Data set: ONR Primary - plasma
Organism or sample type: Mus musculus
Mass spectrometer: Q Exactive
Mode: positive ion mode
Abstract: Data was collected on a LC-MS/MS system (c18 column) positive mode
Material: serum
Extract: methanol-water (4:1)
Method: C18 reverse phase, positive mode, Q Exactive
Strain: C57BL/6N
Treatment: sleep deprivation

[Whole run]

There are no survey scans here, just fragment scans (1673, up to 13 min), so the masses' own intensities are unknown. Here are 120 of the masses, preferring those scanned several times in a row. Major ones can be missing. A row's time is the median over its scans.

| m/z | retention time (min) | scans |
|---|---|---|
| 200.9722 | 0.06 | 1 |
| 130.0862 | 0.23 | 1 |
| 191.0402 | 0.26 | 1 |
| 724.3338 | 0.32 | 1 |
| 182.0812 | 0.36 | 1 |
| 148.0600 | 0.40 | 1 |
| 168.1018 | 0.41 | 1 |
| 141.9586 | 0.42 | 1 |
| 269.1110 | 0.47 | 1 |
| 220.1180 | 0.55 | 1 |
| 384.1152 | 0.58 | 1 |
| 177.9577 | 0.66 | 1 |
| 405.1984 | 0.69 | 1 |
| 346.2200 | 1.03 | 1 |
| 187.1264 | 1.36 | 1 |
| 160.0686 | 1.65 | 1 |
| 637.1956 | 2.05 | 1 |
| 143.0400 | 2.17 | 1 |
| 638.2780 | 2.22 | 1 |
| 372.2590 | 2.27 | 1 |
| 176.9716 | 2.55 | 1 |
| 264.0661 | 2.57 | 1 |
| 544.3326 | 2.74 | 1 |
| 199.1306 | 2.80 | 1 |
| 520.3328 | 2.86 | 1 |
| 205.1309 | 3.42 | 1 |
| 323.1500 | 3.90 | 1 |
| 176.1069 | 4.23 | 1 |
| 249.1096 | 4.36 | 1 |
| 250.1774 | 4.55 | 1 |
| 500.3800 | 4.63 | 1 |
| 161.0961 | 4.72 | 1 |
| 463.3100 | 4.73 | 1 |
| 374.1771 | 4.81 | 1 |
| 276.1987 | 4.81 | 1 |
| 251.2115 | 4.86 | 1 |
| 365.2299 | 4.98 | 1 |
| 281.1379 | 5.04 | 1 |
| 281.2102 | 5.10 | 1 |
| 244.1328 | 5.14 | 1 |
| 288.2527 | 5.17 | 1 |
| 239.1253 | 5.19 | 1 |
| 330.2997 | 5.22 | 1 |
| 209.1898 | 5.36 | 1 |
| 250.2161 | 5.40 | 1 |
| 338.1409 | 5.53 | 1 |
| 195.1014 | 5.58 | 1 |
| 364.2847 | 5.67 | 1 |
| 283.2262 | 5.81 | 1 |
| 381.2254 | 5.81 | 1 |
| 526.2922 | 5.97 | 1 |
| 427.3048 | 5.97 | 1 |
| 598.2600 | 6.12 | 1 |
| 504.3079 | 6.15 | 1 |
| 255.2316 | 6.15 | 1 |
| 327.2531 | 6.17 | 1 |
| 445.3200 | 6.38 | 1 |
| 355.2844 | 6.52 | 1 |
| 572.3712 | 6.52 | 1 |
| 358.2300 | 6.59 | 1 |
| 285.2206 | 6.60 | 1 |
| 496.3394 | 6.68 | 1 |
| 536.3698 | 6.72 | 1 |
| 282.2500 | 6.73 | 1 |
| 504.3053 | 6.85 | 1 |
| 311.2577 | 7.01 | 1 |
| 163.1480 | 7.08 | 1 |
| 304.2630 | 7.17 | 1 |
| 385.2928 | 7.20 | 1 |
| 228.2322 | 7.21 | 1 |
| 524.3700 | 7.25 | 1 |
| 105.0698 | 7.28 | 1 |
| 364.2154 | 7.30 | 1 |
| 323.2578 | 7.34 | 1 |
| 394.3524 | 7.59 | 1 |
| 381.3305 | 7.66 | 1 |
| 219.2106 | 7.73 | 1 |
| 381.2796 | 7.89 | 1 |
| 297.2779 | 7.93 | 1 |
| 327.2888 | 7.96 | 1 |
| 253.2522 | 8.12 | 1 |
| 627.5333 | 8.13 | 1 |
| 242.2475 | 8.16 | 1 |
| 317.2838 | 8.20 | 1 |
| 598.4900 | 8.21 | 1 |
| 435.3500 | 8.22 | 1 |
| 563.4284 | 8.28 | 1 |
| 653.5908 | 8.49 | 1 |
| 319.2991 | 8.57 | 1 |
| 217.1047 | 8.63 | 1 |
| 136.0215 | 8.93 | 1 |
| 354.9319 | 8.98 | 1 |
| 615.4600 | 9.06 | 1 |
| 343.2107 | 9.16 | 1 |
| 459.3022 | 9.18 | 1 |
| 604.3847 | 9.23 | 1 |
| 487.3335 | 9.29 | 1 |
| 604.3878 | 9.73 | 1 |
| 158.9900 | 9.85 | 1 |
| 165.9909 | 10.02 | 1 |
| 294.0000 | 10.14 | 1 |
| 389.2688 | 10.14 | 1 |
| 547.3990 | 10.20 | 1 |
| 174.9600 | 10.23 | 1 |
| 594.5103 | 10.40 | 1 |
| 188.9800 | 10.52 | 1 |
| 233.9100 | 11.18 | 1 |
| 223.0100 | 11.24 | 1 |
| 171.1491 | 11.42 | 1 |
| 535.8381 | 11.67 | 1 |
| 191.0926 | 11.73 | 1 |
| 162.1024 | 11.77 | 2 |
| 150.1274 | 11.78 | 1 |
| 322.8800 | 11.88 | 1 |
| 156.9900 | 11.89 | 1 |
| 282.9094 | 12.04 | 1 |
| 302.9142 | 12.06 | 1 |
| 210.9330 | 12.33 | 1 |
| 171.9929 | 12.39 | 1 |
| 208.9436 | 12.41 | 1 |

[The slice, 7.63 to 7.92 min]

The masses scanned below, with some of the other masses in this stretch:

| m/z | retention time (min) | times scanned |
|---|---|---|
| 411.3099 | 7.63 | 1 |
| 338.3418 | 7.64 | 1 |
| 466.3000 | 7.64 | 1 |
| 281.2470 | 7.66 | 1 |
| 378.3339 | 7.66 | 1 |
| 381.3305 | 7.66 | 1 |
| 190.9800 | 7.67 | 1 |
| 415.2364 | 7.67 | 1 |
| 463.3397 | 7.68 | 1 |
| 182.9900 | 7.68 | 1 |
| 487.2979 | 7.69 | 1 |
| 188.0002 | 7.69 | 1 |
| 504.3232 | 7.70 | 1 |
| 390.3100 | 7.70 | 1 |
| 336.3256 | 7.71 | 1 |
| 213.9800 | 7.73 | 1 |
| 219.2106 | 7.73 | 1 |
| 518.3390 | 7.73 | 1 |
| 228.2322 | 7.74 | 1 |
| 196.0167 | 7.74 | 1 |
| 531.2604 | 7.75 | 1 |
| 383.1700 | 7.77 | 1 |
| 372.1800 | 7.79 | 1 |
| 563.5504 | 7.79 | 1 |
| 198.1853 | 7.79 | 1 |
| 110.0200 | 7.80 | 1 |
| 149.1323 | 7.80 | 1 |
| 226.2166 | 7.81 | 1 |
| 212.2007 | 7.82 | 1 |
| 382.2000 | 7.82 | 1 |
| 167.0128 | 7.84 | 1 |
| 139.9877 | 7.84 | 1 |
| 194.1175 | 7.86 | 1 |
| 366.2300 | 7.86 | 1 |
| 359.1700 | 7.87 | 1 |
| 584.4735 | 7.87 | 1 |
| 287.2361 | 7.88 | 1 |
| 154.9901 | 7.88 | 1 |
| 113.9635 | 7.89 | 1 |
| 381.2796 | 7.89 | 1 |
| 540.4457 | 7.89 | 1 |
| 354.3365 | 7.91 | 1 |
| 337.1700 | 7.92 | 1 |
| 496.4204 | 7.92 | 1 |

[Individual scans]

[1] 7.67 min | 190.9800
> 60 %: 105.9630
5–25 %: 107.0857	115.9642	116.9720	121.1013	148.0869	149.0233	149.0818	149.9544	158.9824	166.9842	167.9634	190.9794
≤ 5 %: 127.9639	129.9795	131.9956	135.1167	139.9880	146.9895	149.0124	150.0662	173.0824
Reads as inorganic or metal-containing ion. This scan alone may not settle the call. Confidence 0.78.

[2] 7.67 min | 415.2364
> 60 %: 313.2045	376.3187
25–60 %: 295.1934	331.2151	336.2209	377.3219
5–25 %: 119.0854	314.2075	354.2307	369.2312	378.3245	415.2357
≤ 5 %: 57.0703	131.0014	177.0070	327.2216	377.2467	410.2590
Mass differences fit CH2O2 to 369.2312. Small ions: 119.0854 C9H11+.

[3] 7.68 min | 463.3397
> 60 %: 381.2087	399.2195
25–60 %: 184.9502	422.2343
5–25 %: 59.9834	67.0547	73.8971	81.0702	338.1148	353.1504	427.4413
Small ions: 81.0702 C6H9+, 67.0547 C5H7+.

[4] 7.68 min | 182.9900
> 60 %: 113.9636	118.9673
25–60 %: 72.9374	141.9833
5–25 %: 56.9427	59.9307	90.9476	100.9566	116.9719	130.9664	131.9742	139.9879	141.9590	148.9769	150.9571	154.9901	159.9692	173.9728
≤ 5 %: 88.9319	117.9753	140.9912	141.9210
Reads as inorganic or metal-containing ion. Confidence 0.80.

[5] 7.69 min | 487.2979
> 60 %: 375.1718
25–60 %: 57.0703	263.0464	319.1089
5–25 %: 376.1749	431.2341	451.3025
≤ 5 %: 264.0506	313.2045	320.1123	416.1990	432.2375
Tentatively CC(C)(C)c1cc2c(c(C(C)(C)C)c1)OP(=O)(O)Oc1c(cc(C(C)(C)C)cc1C(C)(C)C)C2 (C29H43O4P, [M+H]+). Confidence 0.52. Likely class: Organic phosphoric acids and derivatives.
Peak formulas, by exact mass:
57.0703: C4H9+
263.0464: C13H12O4P+
319.1089: C17H20O4P+
375.1718: C21H28O4P+
431.2341: C25H36O4P+ (C4H8 lost)
Ranked candidates for C29H43O4P [M+H]+:
0.52 CC(C)(C)c1cc2c(c(C(C)(C)C)c1)OP(=O)(O)Oc1c(cc(C(C)(C)C)cc1C(C)(C)C)C2
0.04 CC(C)(C)c1ccc2c(C(C)(C)C)c1Cc1c(C(C)(C)C)ccc(c1C(C)(C)C)OP(=O)(O)O2
0.04 COP1(=O)Oc2c(cc(C(C)(C)C)cc2C(C)(C)C)-c2cc(C(C)(C)C)cc(C(C)(C)C)c2O1
0.04 CC(C)(C)c1cc2c(c(C(C)(C)C)c1)Cc1c(cc(C(C)(C)C)cc1C(C)(C)C)OP(=O)(O)O2
0.36 something else

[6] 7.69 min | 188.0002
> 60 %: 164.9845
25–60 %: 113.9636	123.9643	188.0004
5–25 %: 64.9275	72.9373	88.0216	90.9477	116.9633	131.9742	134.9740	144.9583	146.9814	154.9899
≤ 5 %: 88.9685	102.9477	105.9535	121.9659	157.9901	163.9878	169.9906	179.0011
Reads as inorganic or metal-containing ion. Confidence 0.80.

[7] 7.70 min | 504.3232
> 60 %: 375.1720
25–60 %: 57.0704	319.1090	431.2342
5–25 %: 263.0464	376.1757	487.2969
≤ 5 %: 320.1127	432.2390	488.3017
Comes out with scan 5, and together they fit one molecule, C29H43O4P, as [M+H]+ there and [M+NH4]+ here. Tentatively CC(C)(C)c1cc2c(c(C(C)(C)C)c1)OP(=O)(O)Oc1c(cc(C(C)(C)C)cc1C(C)(C)C)C2 (C29H43O4P, [M+NH4]+). Confidence 0.62.
Peak formulas, by exact mass:
57.0704: C4H9+
263.0464: C13H12O4P+
319.1090: C17H20O4P+
375.1720: C21H28O4P+
431.2342: C25H36O4P+ (C4H11N lost)
487.2969: C29H44O4P+ (NH3 lost)
Ranked candidates for C29H43O4P [M+NH4]+:
0.62 CC(C)(C)c1cc2c(c(C(C)(C)C)c1)OP(=O)(O)Oc1c(cc(C(C)(C)C)cc1C(C)(C)C)C2
0.38 something else

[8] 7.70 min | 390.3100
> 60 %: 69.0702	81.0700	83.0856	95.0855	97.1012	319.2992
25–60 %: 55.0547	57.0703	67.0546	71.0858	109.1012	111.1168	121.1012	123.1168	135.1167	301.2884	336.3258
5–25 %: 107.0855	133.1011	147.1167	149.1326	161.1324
Small ions: 161.1324 C12H17+, 149.1326 C11H17+, 147.1167 C11H15+, 135.1167 C10H15+, 133.1011 C10H13+, 123.1168 C9H15+, 121.1012 C9H13+, 111.1168 C8H15+, 109.1012 C8H13+, 107.0855 C8H11+, 97.1012 C7H13+, 95.0855 C7H11+, 83.0856 C6H11+, 81.0700 C6H9+, 71.0858 C5H11+, 69.0702 C5H9+, 67.0546 C5H7+, 57.0703 C4H9+, 55.0547 C4H7+.

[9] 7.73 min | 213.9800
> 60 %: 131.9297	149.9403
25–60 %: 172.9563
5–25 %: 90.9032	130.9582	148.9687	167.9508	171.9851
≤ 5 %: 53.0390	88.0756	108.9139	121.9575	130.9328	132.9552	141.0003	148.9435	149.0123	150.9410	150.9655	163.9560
Reads as inorganic or metal-containing ion. Confidence 0.80.

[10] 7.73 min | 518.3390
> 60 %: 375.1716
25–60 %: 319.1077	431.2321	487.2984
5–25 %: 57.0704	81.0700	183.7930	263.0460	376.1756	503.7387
Mass differences fit CH5N to 487.2984. Small ions: 81.0700 C6H9+, 57.0704 C4H9+.

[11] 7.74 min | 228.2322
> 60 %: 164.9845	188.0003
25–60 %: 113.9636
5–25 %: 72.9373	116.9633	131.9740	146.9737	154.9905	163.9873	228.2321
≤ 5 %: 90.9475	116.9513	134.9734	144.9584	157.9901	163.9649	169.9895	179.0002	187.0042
Best ion formula, uncertain: C14H30NO+. This scan alone may not settle the call. Some main peaks are unassigned, so the spectrum may be mixed.

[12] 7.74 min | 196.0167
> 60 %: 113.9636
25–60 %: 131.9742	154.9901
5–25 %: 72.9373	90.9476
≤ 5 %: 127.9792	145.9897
Reads as inorganic or metal-containing ion. Confidence 0.80.

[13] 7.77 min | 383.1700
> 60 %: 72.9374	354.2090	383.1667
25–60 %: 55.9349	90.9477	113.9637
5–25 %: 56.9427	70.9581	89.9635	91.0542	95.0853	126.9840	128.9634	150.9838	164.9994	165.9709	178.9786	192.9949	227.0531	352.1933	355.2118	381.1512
Likely iron adduct ion: FeC13H33N3O6+. This scan alone may not settle the call. Confidence 0.81.

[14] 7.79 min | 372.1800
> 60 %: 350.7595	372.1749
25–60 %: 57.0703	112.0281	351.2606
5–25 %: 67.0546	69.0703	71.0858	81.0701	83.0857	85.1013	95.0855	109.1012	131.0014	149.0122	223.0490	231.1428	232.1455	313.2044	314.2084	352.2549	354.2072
Small ions: 109.1012 C8H13+, 95.0855 C7H11+, 85.1013 C6H13+, 83.0857 C6H11+, 81.0701 C6H9+, 71.0858 C5H11+, 69.0703 C5H9+, 67.0546 C5H7+, 57.0703 C4H9+.

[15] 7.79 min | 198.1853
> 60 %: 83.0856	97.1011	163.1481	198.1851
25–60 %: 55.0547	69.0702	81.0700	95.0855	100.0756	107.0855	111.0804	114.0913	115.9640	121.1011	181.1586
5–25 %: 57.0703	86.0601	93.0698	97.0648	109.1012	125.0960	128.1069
Composition C12H24NO+; not identified further. Confidence 1.00. Likely class: Fatty Acyls.
Peak formulas, by exact mass:
55.0547: C4H7+
57.0703: C4H9+
69.0702: C5H9+
81.0700: C6H9+
83.0856: C6H11+
86.0601: C4H8NO+
93.0698: C7H9+
95.0855: C7H11+
97.0648: C6H9O+
97.1011: C7H13+
100.0756: C5H10NO+ (C7H14 lost)
107.0855: C8H11+
109.1012: C8H13+ (C4H11NO lost)
111.0804: C7H11O+ (C5H13N lost)
114.0913: C6H12NO+ (C6H12 lost)
121.1011: C9H13+
125.0960: C8H13O+ (C4H11N lost)
128.1069: C7H14NO+ (C5H10 lost)
163.1481: C12H19+ (H2O + NH3 lost)
181.1586: C12H21O+ (NH3 lost)
198.1851: C12H24NO+ (precursor)
Ranked candidates for C12H25NO2 [M+H-H2O]+:
0.07 3-hydroxydodecanamide, CCCCCCCCCC(O)CC(N)=O
0.03 CCCCCCC(O)CCCCC(N)=O (in silico)
0.90 something else

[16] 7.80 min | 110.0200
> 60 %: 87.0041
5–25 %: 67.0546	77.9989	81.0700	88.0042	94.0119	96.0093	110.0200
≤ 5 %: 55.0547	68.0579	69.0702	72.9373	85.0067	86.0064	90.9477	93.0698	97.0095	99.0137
Unassigned.

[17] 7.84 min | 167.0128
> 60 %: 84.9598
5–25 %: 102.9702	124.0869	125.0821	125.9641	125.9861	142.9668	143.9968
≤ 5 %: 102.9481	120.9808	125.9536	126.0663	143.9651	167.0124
Reads as inorganic or metal-containing ion. Confidence 0.80.

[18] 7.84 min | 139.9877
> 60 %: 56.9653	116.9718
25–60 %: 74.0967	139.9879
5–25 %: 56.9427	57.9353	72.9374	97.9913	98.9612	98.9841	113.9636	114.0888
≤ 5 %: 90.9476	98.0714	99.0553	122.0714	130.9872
Reads as inorganic or metal-containing ion. Confidence 0.80.

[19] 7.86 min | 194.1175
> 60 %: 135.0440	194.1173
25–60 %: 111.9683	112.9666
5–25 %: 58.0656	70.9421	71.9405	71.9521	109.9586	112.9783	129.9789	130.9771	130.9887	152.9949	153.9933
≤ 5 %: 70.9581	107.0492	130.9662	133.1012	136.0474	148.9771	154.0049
Tentatively (4-carboxyphenyl)methyl-trimethylazanium, C[N+](C)(C)Cc1ccc(C(=O)O)cc1 (C11H16NO2, [M]+).

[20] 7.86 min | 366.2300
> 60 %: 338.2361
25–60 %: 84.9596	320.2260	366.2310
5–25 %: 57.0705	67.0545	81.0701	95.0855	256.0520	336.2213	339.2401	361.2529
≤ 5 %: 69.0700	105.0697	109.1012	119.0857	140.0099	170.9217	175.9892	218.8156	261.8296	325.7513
Mass differences fit CO to 338.2361, CH2O2 to 320.2260. Small ions: 95.0855 C7H11+, 81.0701 C6H9+, 67.0545 C5H7+.

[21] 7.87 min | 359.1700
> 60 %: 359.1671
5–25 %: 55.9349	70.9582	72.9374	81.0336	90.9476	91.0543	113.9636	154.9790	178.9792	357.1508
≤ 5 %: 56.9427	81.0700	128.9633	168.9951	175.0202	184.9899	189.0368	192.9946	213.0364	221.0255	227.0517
Likely iron adduct ion: FeC17H35O2S+. Confidence 0.77.

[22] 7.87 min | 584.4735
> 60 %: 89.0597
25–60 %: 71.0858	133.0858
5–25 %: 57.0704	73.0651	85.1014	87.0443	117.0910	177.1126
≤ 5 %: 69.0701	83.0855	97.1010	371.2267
Tentatively CCCCCCCCCCCCCCOCCOCCOCCOCCOCCOCCOCCOCCO or a related isomer (C30H62O9, [M+NH4]+). Confidence 0.61. Likely class: Organooxygen compounds.
Peak formulas, by exact mass:
57.0704: C4H9+
71.0858: C5H11+
73.0651: C4H9O+
85.1014: C6H13+
87.0443: C4H7O2+
89.0597: C4H9O2+
117.0910: C6H13O2+
133.0858: C6H13O3+
177.1126: C8H17O4+

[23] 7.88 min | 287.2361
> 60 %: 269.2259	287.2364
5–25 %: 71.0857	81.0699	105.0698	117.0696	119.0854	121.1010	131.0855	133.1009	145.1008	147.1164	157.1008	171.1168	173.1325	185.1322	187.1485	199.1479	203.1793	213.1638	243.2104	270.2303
Composition C20H31O+; not identified further. Confidence 1.00.
Peak formulas, by exact mass:
71.0857: C5H11+
81.0699: C6H9+
105.0698: C8H9+
117.0696: C9H9+
119.0854: C9H11+
121.1010: C9H13+
131.0855: C10H11+
133.1009: C10H13+
145.1008: C11H13+
147.1164: C11H15+
157.1008: C12H13+
171.1168: C13H15+
173.1325: C13H17+
185.1322: C14H17+
187.1485: C14H19+
199.1479: C15H19+ (C5H12O lost)
203.1793: C15H23+ (C5H8O lost)
213.1638: C16H21+ (C4H10O lost)
243.2104: C18H27+ (C2H4O lost)
269.2259: C20H29+ (H2O lost)
287.2364: C20H31O+ (precursor)

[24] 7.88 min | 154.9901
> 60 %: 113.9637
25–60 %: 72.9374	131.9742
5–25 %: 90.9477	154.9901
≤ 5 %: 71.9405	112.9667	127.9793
Reads as inorganic or metal-containing ion. Confidence 0.80.

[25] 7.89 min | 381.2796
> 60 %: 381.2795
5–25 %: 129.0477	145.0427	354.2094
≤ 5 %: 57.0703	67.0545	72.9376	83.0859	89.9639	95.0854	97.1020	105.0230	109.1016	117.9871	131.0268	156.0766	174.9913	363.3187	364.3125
Small ions: 156.0766 C6H10N3O2+, 109.1016 C8H13+, 95.0854 C7H11+, 83.0859 C6H11+, 67.0545 C5H7+, 57.0703 C4H9+.

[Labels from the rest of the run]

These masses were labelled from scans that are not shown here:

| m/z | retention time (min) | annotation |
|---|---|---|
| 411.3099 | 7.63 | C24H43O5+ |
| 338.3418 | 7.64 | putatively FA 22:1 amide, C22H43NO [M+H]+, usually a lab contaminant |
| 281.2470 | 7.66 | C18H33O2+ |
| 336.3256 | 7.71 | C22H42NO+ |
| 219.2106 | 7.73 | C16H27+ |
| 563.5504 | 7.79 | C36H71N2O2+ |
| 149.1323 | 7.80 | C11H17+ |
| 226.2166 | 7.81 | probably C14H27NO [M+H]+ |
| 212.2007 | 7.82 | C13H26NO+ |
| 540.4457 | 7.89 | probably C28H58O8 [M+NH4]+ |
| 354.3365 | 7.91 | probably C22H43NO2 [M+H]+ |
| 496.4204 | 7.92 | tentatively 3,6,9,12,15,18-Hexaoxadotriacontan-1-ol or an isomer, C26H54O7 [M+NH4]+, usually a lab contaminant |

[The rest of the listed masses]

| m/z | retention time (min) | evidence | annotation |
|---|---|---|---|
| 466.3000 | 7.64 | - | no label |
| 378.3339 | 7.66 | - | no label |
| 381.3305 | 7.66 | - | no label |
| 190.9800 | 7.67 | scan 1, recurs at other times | probably an inorganic or metal-containing ion (perhaps background, or a peak's tail) |
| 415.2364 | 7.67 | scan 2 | no label |
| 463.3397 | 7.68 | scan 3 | no label |
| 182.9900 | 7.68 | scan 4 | probably an inorganic or metal-containing ion |
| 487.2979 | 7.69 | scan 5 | tentatively CC(C)(C)c1cc2c(c(C(C)(C)C)c1)OP(=O)(O)Oc1c(cc(C(C)(C)C)cc1C(C)(C)C)C2, C29H43O4P [M+H]+, usually a lab contaminant |
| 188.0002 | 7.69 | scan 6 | probably an inorganic or metal-containing ion |
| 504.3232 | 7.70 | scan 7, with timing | probably [M+NH4]+ of the molecule that gives 487.2979 (C29H43O4P), usually a lab contaminant |
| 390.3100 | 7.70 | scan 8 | no label |
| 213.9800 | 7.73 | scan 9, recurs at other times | probably an inorganic or metal-containing ion (perhaps background, or a peak's tail) |
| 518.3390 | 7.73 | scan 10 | no label |
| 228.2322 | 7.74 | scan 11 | tentatively C14H30NO+ (the spectrum may be mixed) |
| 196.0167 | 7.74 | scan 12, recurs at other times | probably an inorganic or metal-containing ion (perhaps background, or a peak's tail) |
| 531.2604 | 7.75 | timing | probably [M+2Na-H]+ of the molecule that gives 487.2979 (C29H43O4P), usually a lab contaminant |
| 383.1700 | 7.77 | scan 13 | probably an iron adduct ion |
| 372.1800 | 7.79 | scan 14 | no label |
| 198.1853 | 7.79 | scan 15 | C12H24NO+ |
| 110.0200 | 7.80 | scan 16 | no label |
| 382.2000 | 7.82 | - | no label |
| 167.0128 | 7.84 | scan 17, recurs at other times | probably an inorganic or metal-containing ion (perhaps background, or a peak's tail) |
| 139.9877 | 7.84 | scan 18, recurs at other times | probably an inorganic or metal-containing ion (perhaps background, or a peak's tail) |
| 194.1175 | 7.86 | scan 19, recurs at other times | tentatively (4-carboxyphenyl)methyl-trimethylazanium, C11H16NO2 [M]+, usually a lab contaminant (perhaps background, or a peak's tail) |
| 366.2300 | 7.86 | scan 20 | no label |
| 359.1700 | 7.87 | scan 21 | probably an iron adduct ion |
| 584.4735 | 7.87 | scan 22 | tentatively CCCCCCCCCCCCCCOCCOCCOCCOCCOCCOCCOCCOCCO or an isomer, C30H62O9 [M+NH4]+, usually a lab contaminant |
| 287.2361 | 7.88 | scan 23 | C20H31O+ |
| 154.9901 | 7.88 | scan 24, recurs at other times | probably an inorganic or metal-containing ion (perhaps background, or a peak's tail) |
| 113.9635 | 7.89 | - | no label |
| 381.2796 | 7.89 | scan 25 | no label |
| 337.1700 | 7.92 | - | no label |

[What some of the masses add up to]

- At 7.69 min, 3 masses probably come from one molecule, tentatively CC(C)(C)c1cc2c(c(C(C)(C)C)c1)OP(=O)(O)Oc1c(cc(C(C)(C)C)cc1C(C)(C)C)C2 (C29H43O4P), usually a lab contaminant: 487.2979 [M+H]+, 504.3232 [M+NH4]+ and 531.2604 [M+2Na-H]+.